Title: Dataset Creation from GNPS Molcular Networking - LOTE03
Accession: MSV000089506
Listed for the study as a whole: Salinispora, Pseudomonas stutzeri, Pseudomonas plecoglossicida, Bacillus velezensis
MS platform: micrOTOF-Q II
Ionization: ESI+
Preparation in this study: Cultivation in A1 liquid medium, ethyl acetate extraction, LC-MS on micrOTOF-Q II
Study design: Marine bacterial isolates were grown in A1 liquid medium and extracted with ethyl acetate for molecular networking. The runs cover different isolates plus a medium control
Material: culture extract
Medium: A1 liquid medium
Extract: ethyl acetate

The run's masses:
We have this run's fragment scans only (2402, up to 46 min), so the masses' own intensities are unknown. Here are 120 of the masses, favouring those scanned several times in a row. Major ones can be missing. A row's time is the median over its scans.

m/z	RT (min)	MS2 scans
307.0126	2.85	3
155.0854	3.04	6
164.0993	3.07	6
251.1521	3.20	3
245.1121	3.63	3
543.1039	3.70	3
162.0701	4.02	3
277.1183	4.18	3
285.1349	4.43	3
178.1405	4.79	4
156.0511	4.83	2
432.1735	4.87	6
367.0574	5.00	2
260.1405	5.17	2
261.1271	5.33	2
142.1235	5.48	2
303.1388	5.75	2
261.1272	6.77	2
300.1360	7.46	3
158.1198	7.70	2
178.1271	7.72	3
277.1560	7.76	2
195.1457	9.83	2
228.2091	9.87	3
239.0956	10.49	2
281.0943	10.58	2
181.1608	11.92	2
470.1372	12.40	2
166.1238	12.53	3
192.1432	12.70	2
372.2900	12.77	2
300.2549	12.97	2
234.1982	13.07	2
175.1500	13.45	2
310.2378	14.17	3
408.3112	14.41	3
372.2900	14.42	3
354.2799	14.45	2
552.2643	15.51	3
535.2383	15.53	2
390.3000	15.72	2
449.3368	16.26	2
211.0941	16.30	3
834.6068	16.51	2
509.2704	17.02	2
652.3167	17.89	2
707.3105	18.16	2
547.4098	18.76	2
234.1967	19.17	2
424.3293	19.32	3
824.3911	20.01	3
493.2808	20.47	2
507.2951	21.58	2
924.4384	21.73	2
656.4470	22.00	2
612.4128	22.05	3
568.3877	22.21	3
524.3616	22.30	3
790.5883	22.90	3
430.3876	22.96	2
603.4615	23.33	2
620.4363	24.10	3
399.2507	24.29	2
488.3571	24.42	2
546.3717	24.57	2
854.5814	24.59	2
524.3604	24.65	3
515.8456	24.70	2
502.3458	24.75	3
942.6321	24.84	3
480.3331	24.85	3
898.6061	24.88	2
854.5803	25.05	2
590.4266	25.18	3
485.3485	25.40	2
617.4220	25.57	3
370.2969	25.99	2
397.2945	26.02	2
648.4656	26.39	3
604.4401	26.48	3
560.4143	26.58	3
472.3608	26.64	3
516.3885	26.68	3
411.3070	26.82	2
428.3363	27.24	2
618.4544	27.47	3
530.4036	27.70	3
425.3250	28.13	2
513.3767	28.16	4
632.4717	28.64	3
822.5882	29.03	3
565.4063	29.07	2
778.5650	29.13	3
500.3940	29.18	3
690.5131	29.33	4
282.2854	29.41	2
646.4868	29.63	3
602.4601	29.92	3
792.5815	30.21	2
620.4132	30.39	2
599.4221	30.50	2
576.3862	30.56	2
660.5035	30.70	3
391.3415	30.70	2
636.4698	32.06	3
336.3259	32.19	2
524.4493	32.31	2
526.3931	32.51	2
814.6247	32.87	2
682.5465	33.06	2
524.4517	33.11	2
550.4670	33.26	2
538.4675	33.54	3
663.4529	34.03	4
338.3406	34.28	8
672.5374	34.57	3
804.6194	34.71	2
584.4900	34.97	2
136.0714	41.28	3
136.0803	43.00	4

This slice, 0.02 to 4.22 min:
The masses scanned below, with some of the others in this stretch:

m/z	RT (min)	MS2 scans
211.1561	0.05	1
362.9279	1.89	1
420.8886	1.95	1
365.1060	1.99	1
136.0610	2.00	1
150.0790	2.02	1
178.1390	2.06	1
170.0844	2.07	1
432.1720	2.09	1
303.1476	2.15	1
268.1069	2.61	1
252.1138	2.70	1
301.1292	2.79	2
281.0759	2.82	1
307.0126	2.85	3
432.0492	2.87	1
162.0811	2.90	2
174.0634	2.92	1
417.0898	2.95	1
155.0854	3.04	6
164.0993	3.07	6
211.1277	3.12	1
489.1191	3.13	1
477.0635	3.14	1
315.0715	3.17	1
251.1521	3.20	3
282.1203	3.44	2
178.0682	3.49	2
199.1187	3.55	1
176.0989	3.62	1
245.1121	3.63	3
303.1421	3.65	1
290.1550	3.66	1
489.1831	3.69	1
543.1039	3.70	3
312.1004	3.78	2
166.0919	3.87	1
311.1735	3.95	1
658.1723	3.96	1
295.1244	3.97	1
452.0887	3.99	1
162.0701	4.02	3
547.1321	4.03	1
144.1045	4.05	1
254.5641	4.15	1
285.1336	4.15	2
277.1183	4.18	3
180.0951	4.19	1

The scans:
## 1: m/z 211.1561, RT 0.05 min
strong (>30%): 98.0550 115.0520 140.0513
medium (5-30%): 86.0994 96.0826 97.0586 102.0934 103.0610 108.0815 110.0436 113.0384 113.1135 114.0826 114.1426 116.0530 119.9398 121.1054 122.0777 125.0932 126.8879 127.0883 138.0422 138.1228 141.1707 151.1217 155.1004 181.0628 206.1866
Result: Low-mass fragments fit 108.0815 C7H10N+, 102.0934 C5H12NO+, 96.0826 C6H10N+.

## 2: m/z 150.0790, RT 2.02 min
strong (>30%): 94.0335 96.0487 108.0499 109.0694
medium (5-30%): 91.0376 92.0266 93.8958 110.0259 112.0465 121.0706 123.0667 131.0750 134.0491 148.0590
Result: Precursor loses HCN to 123.0667.

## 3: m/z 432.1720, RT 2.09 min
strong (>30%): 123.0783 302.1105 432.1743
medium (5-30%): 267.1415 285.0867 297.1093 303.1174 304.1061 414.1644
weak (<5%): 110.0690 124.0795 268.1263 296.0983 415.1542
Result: Tentative formulas, best first: C22H24F2N3O4+, score 0.32.

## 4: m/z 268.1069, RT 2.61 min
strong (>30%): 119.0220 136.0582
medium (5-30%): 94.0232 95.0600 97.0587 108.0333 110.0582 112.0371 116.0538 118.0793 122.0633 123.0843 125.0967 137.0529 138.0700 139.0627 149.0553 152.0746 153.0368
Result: [M+H]+ of C10H13N5O4; best candidate, uncertain: Adenosine, Nc1ncnc2c1ncn2C1OC(CO)C(O)C1O. A better scan would help confirm this.
Possible structures for C10H13N5O4 [M+H]+ (probability):
  0.68 Adenosine, Nc1ncnc2c1ncn2C1OC(CO)C(O)C1O
  0.32 something else
Peak assignments:
  149.0553: C4H9N2O4+ loss of C6H5N3
  139.0627: C5H7N4O+ loss of C5H7NO3
  95.0600: C5H7N2+ loss of C5H7N3O4

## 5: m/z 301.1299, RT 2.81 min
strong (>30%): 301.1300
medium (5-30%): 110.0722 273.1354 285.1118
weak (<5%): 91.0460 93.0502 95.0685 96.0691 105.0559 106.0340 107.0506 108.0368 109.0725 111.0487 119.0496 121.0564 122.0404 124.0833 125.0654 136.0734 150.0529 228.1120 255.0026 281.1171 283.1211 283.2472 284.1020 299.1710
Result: Precursor loses NH3 to 284.1020, CO to 273.1354.

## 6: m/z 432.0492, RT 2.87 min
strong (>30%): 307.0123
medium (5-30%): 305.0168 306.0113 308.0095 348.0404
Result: Tentative formulas, best first: C20H15ClNO8+, score 0.11.

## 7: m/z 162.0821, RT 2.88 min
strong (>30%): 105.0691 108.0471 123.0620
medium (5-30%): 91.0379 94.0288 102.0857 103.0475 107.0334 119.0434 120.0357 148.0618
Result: Precursor loses C3H6 to 120.0357.

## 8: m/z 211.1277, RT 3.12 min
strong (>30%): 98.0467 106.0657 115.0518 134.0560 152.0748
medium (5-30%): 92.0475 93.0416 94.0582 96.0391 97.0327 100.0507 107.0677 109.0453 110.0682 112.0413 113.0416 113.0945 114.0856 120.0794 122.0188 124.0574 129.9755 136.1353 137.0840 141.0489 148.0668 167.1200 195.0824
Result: No confident match or formula.

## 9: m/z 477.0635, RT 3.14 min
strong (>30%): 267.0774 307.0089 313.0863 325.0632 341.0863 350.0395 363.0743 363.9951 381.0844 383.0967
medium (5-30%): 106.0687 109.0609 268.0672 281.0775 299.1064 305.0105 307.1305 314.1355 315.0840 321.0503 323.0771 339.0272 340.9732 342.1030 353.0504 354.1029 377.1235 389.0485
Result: Tentative formulas, best first: C17H21N2O10S2+, score 0.11.

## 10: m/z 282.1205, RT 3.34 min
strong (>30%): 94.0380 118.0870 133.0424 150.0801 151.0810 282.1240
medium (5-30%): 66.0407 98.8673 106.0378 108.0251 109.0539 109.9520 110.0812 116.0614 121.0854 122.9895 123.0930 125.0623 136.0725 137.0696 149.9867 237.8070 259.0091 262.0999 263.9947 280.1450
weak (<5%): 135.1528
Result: Low-mass fragments fit 123.0930 C7H11N2+, 121.0854 C5H13O3+, 118.0870 C5H12NO2+. Tentative formulas, best first: C11H16N5O4+, score 0.40.

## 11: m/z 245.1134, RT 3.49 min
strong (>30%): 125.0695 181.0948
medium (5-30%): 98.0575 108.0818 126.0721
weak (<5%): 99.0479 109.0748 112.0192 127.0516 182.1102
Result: Precursor loses CH2O2 + H2O to 181.0948. Low-mass fragments fit 108.0818 C7H10N+. Tentative formulas, best first: C10H17N2O5+, score 0.21.

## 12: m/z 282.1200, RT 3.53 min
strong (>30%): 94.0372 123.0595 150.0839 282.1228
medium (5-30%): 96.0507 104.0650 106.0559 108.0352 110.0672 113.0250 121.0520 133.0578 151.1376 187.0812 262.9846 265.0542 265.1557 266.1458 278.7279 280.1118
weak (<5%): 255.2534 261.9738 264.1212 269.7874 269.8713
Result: Best ion formula, uncertain: C11H16N5O4+. A better scan would help confirm this.

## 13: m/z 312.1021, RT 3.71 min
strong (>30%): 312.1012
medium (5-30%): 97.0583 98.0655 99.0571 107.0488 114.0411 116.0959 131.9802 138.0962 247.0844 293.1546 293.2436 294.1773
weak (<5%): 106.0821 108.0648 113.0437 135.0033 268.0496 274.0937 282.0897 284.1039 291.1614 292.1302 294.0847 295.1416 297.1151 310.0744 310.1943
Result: Precursor loses CO to 284.1039, CH2O to 282.0897. Low-mass fragments fit 108.0648 C3H10NO3+, 99.0571 C4H7N2O+.

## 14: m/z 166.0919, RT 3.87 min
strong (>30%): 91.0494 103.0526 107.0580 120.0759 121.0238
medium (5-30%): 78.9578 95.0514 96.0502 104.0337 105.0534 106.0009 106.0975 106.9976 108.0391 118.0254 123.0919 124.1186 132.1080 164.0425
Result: Low-mass fragments fit 105.0534 C4H9O3+.

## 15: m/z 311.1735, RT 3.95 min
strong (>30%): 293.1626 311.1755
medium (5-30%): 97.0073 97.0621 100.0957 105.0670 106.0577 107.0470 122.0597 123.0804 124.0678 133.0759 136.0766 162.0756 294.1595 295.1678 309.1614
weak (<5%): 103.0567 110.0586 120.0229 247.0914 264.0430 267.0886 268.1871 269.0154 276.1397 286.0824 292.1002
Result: Best ion formula, uncertain: C19H23N2O2+. A better scan would help confirm this.
Peak assignments:
  311.1755: C19H23N2O2+ precursor
  293.1626: C19H21N2O+ loss of H2O
  276.1397: C19H18NO+ loss of H2O + NH3
  136.0766: C8H10NO+ loss of C11H13NO
  133.0759: C8H9N2+ loss of C11H14O2
  123.0804: C8H11O+ loss of C11H12N2O
  122.0597: C7H8NO+ loss of C12H15NO
  110.0586: C6H8NO+
  105.0670: C3H9N2O2+

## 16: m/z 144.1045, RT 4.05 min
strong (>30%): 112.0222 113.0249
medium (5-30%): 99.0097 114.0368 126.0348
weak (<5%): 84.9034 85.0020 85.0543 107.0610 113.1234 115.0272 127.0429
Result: The ion is C7H14NO2+. Some main peaks are unassigned, so the spectrum may be mixed.

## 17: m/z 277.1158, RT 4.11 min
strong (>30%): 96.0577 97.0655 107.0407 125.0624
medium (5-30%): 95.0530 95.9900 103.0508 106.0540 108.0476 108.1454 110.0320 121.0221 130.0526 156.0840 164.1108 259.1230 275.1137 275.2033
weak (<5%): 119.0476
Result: Best ion formula, uncertain: C14H17N2O4+. A better scan would help confirm this.

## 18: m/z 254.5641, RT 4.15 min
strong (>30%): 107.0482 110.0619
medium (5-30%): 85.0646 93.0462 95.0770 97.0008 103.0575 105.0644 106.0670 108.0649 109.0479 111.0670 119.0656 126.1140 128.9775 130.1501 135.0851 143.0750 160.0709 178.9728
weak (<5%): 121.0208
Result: No confident match or formula.

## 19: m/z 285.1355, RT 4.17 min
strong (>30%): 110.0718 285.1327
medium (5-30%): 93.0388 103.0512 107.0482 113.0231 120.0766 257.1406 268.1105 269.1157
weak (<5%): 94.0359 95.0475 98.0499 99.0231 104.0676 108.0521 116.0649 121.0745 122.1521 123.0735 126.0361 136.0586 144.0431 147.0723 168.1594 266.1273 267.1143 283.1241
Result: Best ion formula, uncertain: C15H17N4O2+. A better scan would help confirm this.
Possible structures (probability):
  0.24 Phe-his, NC(Cc1ccccc1)C(=O)NC(Cc1cnc[nH]1)C(=O)O as [M+H-H2O]+
  0.23 CYCLO(-HIS-PHE), O=C1NC(Cc2cnc[nH]2)C(=O)NC1Cc1ccccc1 as [M+H]+
  0.53 something else
Peak assignments:
  285.1327: C15H17N4O2+ precursor
  268.1105: C15H14N3O2+ loss of NH3
  257.1406: C14H17N4O+ loss of CO
  121.0745: C7H9N2+ loss of C8H8N2O2
  120.0766: C3H10N3O2+ loss of C12H7N
  110.0718: C5H8N3+ loss of C10H9NO2
  107.0482: C7H7O+ loss of C8H10N4O
  103.0512: C3H7N2O2+ loss of C12H10N2

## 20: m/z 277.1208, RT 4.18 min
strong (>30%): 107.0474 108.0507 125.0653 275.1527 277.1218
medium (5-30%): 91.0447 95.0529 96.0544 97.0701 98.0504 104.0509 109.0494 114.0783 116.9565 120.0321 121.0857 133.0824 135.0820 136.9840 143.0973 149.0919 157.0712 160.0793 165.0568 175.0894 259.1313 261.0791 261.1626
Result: Best ion formula, uncertain: C14H17N2O4+. A better scan would help confirm this. Some main peaks are unassigned, so the spectrum may be mixed.

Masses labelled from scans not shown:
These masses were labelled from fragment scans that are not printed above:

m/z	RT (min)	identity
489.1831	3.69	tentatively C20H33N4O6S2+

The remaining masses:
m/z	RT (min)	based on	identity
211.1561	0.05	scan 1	no label
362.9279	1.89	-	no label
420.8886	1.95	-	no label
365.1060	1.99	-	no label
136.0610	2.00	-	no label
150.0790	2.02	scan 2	no label
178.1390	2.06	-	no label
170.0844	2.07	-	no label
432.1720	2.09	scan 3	no label
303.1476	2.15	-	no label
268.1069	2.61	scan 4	tentatively Adenosine, C10H13N5O4 [M+H]+
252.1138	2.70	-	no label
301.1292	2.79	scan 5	no label
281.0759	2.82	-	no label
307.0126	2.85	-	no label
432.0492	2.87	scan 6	no label
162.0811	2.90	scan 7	no label
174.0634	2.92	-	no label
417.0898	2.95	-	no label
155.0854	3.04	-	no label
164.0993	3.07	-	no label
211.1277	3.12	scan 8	no label
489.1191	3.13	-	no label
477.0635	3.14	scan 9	no label
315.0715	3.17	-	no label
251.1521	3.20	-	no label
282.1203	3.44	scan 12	tentatively C11H16N5O4+
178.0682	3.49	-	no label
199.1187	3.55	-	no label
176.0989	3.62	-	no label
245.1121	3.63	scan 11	no label
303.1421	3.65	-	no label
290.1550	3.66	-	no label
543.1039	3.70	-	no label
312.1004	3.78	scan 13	no label
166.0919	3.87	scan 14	no label
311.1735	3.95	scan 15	tentatively C19H23N2O2+
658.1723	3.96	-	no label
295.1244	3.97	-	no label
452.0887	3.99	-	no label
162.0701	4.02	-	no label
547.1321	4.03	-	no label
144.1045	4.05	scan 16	probably C7H14NO2+ (the spectrum may be mixed)
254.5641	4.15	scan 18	no label
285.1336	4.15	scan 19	tentatively C15H17N4O2+
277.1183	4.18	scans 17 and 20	tentatively C14H17N2O4+
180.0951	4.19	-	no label